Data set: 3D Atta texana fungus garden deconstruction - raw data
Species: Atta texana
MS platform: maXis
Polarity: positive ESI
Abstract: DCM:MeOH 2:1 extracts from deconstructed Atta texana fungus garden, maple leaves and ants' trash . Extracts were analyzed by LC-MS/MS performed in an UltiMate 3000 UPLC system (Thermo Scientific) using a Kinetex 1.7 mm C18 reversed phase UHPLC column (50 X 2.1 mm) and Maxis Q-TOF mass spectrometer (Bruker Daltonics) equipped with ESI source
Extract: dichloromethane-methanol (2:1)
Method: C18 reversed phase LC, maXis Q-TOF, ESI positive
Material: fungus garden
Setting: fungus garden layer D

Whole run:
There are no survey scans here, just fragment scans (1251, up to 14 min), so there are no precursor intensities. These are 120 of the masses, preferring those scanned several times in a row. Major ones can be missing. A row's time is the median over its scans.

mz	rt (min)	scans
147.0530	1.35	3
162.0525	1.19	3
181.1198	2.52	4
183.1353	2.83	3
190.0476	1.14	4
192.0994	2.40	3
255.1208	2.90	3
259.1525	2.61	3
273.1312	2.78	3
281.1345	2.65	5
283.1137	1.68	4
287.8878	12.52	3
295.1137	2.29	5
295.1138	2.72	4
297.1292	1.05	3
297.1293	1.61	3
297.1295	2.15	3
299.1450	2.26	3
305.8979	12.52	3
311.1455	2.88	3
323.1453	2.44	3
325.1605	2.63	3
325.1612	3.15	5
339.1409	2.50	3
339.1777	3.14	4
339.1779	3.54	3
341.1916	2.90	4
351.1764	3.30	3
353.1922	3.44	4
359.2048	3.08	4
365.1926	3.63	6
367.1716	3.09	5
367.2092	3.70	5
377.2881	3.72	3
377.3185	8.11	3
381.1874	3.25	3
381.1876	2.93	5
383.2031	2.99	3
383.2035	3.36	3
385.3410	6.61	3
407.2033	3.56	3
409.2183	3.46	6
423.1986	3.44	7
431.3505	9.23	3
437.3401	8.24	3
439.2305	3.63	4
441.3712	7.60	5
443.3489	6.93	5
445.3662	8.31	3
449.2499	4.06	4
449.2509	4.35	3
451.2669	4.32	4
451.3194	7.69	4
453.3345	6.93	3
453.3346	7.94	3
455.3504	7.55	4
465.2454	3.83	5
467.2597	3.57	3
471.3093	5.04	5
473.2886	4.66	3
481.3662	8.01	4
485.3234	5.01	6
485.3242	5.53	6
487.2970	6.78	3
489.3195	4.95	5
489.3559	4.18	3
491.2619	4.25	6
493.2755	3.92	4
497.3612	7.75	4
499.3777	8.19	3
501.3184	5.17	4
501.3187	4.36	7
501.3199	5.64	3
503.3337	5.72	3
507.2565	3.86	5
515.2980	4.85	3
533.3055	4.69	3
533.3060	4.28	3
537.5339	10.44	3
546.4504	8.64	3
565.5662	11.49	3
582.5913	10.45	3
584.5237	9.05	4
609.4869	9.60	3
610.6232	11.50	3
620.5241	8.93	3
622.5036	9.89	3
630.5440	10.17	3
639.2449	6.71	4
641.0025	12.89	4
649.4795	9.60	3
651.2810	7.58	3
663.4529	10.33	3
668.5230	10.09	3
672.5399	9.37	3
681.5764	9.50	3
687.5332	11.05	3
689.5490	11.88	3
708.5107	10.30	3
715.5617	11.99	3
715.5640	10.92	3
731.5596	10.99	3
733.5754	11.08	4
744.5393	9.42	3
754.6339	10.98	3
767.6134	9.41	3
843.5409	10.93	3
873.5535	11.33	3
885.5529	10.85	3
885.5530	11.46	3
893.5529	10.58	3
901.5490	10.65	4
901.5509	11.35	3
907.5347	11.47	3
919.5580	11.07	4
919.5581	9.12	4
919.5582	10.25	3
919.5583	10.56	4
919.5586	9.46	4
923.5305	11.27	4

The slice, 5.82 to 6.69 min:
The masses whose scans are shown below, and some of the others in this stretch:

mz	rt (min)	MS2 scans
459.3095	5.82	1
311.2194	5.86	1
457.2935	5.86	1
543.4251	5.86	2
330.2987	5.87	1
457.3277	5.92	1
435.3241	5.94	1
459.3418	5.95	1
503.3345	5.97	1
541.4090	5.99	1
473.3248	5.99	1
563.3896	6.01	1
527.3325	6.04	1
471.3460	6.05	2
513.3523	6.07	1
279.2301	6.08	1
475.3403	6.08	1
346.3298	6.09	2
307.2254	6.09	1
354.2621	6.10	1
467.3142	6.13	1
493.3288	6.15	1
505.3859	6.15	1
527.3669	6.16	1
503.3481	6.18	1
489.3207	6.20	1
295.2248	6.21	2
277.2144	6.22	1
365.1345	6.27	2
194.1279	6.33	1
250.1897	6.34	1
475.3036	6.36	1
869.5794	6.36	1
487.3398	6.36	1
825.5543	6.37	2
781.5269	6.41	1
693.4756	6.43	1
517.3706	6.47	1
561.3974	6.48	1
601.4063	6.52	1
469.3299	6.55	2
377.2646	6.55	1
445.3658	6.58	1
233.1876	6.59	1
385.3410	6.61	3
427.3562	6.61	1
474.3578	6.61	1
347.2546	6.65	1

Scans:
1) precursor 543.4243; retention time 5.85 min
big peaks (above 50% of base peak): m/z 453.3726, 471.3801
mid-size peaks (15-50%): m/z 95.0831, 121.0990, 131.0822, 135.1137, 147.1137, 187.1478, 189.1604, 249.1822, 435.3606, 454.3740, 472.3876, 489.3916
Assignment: Neutral losses: 3 H2O to 489.3916.

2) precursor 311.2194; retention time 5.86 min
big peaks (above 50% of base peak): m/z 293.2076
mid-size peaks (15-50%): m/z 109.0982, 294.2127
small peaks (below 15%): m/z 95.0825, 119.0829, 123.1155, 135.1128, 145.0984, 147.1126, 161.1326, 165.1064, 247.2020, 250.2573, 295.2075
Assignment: Tentative composition C16H32NaO4+. Estimated probability 0.58.
Peaks:
161.1326 C12H17+
247.2020 C15H28NaO+ loss of CH2O2 + H2O
293.2076 C16H30NaO3+ loss of H2O

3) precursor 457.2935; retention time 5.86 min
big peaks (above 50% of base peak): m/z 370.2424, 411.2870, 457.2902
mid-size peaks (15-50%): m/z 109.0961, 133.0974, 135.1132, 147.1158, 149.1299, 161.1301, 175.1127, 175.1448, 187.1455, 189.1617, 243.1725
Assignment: Neutral losses: CH2O2 to 411.2870.

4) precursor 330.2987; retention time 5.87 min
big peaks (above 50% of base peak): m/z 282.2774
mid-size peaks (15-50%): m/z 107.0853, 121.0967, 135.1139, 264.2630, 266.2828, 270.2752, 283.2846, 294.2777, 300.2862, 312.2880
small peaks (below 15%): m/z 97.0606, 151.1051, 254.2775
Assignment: Tentative composition C19H40NO3+.

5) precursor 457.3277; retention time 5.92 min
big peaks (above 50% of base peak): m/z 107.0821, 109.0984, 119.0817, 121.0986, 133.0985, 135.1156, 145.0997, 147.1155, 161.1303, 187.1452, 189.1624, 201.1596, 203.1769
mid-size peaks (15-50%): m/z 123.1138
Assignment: Tentative composition C27H46NaO4+. Estimated probability 0.55.

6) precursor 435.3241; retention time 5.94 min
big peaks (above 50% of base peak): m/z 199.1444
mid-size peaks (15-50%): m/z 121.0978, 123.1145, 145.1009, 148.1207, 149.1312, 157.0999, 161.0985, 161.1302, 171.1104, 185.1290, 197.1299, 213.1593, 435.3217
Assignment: Tentative composition C30H43O2+. Much of the strong signal is not assigned to this ion.

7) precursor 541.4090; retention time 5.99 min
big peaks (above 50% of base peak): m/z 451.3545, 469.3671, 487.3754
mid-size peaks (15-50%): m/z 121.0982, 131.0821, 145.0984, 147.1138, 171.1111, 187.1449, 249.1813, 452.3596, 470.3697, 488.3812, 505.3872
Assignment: Composition C31H57O7+; not identified further. Much of the strong signal is not assigned to this ion.

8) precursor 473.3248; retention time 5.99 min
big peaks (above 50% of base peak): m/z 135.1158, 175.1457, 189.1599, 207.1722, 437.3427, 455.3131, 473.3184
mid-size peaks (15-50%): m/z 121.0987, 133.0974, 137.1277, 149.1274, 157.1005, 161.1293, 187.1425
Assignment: Neutral losses: H2O to 455.3131. Fragments with one fitting formula: 157.1005 C12H13+.

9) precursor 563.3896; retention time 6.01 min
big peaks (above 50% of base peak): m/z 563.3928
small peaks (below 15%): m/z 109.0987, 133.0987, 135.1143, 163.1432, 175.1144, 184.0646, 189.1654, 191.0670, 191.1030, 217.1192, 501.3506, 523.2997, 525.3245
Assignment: Composition C31H56NaO7+; not identified further. This ion alone may not settle the call.

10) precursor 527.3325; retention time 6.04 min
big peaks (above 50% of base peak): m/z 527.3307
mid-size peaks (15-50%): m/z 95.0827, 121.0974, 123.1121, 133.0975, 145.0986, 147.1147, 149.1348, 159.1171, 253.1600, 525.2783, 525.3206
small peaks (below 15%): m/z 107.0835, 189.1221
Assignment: Tentative composition C30H48NaO6+.

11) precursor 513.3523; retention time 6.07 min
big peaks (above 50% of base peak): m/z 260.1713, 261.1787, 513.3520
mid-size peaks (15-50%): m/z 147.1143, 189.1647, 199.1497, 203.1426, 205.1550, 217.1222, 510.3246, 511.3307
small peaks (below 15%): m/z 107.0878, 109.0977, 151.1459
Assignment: Tentative composition C30H50NaO5+. This scan alone may not settle the call.

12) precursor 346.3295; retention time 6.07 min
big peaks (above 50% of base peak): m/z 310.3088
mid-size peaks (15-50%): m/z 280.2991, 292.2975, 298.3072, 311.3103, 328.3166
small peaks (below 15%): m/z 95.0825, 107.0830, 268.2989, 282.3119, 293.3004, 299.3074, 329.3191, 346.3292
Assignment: Composition C20H44NO3+; not identified further. This scan alone may not settle the call. Estimated probability 0.95.
Peaks:
268.2989 C18H38N+ loss of C2H6O3
280.2991 C19H38N+
310.3088 C20H40NO+ loss of 2 H2O
346.3292 C20H44NO3+ (precursor)

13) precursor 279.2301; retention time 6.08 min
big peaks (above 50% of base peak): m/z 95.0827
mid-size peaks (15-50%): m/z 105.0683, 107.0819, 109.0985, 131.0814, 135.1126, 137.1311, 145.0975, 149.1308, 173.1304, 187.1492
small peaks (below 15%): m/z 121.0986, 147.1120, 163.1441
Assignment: Composition C18H31O2+; not identified further. This scan alone may not settle the call. Much of the strong signal is not assigned to this ion.

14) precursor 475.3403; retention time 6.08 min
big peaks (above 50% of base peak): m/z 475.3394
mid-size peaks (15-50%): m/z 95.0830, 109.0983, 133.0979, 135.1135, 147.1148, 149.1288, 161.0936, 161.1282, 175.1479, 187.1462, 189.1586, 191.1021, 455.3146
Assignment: Tentative composition C29H47O5+. Much of the strong signal is not assigned to this ion.

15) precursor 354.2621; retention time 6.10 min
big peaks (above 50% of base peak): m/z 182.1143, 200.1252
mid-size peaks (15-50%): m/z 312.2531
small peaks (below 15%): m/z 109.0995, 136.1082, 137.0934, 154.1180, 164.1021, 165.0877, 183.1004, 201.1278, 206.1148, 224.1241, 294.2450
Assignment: Composition C20H36NO4+; not identified further. This scan alone may not settle the call. Much of the strong signal is not assigned to this ion.

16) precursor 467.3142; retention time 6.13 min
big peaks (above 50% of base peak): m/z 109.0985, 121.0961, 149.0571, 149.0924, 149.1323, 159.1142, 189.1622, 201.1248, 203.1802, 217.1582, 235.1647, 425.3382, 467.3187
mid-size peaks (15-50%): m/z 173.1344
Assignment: Fragments with one fitting formula: 149.1323 C11H17+.

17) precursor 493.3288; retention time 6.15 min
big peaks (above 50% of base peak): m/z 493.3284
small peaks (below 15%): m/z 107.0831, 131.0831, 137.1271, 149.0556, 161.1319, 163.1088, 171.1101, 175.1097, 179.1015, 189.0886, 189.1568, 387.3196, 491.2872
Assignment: Composition C30H46NaO4+; not identified further. This ion alone may not settle the call.

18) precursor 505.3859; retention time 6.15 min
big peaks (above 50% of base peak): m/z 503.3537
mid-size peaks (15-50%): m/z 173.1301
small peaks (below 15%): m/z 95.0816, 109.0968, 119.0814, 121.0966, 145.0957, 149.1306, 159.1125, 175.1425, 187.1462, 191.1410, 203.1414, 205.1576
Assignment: Tentative composition C31H53O5+. This scan alone may not settle the call. Much of the strong signal is not assigned to this ion.

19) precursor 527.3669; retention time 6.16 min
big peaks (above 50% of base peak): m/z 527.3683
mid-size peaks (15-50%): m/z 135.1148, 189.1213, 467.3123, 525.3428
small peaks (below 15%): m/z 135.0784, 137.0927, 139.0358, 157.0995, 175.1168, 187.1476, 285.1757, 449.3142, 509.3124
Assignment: Tentative composition C31H52NaO5+. This ion alone may not settle the call.

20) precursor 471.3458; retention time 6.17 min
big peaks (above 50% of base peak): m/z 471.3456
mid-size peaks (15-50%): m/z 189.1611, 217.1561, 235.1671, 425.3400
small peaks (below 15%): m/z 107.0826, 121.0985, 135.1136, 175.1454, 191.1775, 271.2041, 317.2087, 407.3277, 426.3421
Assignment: Composition C30H47O4+; not identified further. This scan alone may not settle the call.

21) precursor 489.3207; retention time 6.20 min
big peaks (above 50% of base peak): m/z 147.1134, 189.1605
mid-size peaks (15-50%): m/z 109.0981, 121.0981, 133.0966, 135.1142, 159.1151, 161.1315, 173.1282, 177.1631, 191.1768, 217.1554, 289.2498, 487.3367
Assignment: Composition C29H45O6+; not identified further. Much of the strong signal is not assigned to this ion.

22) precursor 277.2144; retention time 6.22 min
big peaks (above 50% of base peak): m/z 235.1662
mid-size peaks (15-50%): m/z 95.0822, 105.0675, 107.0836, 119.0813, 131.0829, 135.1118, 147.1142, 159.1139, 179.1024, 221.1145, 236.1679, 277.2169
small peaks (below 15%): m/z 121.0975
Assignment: Composition C18H29O2+; not identified further. This scan alone may not settle the call. Much of the strong signal is not assigned to this ion.

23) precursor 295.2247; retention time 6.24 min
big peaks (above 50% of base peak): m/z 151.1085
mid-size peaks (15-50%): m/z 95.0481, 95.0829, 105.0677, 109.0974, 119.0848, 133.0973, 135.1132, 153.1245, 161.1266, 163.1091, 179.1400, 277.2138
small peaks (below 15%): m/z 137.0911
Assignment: Composition C18H31O3+; not identified further. This scan alone may not settle the call. Much of the strong signal is not assigned to this ion.

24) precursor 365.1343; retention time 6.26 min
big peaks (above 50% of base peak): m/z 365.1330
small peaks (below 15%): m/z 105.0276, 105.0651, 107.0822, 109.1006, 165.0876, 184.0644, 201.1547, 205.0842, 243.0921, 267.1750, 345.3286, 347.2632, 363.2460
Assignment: Fragments with one fitting formula: 109.1006 C8H13+, 105.0651 C3H9N2O2+.

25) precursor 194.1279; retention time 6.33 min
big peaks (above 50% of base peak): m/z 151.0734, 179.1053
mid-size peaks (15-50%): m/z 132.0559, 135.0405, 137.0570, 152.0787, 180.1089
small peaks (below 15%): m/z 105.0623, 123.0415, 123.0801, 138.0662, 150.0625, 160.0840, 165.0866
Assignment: Tentative composition C10H16N3O+. This spectrum alone may not be enough to confirm it. Estimated probability 0.61.
Peaks:
123.0801 C8H11O+ loss of C2H5N3
132.0559 C7H6N3+
138.0662 C6H8N3O+ loss of C4H8
151.0734 C7H9N3O+•
179.1053 C9H13N3O+•
Candidates for C10H15N3O [M+H]+, with the chance of each:
Guanoxyfen, N=C(N)NCCCOc1ccccc1 24%
N-[2-(1H-imidazol-5-yl)ethyl]-3-methylbut-2-enamide, CC(C)=CC(=O)NCCc1cnc[nH]1 6%
something else 70%

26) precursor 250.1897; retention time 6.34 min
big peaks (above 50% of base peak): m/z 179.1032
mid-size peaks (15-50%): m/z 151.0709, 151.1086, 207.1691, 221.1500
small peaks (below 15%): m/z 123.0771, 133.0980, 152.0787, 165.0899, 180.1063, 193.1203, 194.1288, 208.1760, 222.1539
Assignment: Unassigned.

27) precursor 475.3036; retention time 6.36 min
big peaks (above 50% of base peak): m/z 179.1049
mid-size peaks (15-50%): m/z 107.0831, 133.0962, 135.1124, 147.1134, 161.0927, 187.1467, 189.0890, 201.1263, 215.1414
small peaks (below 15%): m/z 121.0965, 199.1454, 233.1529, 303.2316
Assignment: Composition C28H43O6+; not identified further. This scan alone may not settle the call. Much of the strong signal is not assigned to this ion.

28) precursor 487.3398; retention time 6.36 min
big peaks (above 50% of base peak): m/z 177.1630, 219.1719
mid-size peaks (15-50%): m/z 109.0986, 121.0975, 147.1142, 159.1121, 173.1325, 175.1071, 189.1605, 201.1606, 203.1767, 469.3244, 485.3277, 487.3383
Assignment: Composition C30H47O5+; not identified further. Much of the strong signal is not assigned to this ion.

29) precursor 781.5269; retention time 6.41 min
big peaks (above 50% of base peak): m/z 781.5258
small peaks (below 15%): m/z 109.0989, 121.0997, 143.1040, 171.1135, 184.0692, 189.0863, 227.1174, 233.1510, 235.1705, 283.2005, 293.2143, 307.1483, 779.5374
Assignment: Tentative composition C38H78NaO14+. This ion alone may not settle the call.

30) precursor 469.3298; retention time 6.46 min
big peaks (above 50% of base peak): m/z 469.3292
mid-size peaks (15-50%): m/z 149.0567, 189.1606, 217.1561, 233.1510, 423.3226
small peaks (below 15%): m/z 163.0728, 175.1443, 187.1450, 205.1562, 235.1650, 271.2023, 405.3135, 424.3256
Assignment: Composition C30H45O4+; not identified further. This scan alone may not settle the call. Much of the strong signal is not assigned to this ion.

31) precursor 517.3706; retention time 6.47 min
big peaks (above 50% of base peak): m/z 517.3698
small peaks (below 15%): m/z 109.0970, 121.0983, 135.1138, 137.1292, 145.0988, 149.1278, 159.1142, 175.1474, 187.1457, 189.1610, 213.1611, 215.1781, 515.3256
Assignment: Tentative composition C26H54NaO8+. This ion alone may not settle the call. Estimated probability 0.66.
Peaks:
175.1474 C13H19+
215.1781 C16H23+
517.3698 C26H54NaO8+ (precursor)

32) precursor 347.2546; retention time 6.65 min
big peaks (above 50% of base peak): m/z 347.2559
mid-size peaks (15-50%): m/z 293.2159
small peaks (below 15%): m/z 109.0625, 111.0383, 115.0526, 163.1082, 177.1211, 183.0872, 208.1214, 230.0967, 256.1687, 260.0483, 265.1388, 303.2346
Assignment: Tentative composition C20H36NaO3+. This ion alone may not settle the call.

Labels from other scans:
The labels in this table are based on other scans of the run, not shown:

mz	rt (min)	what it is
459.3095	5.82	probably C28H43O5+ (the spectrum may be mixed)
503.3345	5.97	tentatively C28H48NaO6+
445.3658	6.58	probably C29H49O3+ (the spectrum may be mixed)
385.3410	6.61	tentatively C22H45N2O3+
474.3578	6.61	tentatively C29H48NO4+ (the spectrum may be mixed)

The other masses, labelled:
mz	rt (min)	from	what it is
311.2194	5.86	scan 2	tentatively C16H32NaO4+
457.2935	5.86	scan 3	unknown
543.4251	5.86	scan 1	unknown
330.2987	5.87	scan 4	tentatively C19H40NO3+
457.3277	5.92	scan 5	tentatively C27H46NaO4+
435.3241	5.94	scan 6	tentatively C30H43O2+ (the spectrum may be mixed)
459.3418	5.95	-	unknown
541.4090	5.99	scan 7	probably C31H57O7+ (the spectrum may be mixed)
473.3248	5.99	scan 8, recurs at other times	unknown (perhaps background, or a peak's tail)
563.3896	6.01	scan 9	probably C31H56NaO7+
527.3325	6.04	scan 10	tentatively C30H48NaO6+
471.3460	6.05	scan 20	probably C30H47O4+
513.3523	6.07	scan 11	tentatively C30H50NaO5+
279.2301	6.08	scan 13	probably C18H31O2+ (the spectrum may be mixed)
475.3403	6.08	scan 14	tentatively C29H47O5+ (the spectrum may be mixed)
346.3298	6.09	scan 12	probably C20H44NO3+
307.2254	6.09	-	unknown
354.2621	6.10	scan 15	probably C20H36NO4+ (the spectrum may be mixed)
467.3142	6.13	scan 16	unknown
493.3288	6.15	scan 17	probably C30H46NaO4+
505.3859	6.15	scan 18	tentatively C31H53O5+ (the spectrum may be mixed)
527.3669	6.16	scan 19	tentatively C31H52NaO5+
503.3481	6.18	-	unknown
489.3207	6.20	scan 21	probably C29H45O6+ (the spectrum may be mixed)
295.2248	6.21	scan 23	probably C18H31O3+ (the spectrum may be mixed)
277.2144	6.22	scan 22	probably C18H29O2+ (the spectrum may be mixed)
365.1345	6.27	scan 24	unknown
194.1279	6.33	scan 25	tentatively C10H16N3O+
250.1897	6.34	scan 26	unknown
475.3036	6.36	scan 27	probably C28H43O6+ (the spectrum may be mixed)
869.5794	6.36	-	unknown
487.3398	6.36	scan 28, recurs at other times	probably C30H47O5+ (the spectrum may be mixed) (perhaps background, or a peak's tail)
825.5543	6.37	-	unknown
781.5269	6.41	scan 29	tentatively C38H78NaO14+
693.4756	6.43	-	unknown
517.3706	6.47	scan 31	tentatively C26H54NaO8+
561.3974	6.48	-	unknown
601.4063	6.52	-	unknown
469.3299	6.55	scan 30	probably C30H45O4+ (the spectrum may be mixed)
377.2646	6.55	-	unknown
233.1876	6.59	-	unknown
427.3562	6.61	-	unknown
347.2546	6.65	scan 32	tentatively C20H36NaO3+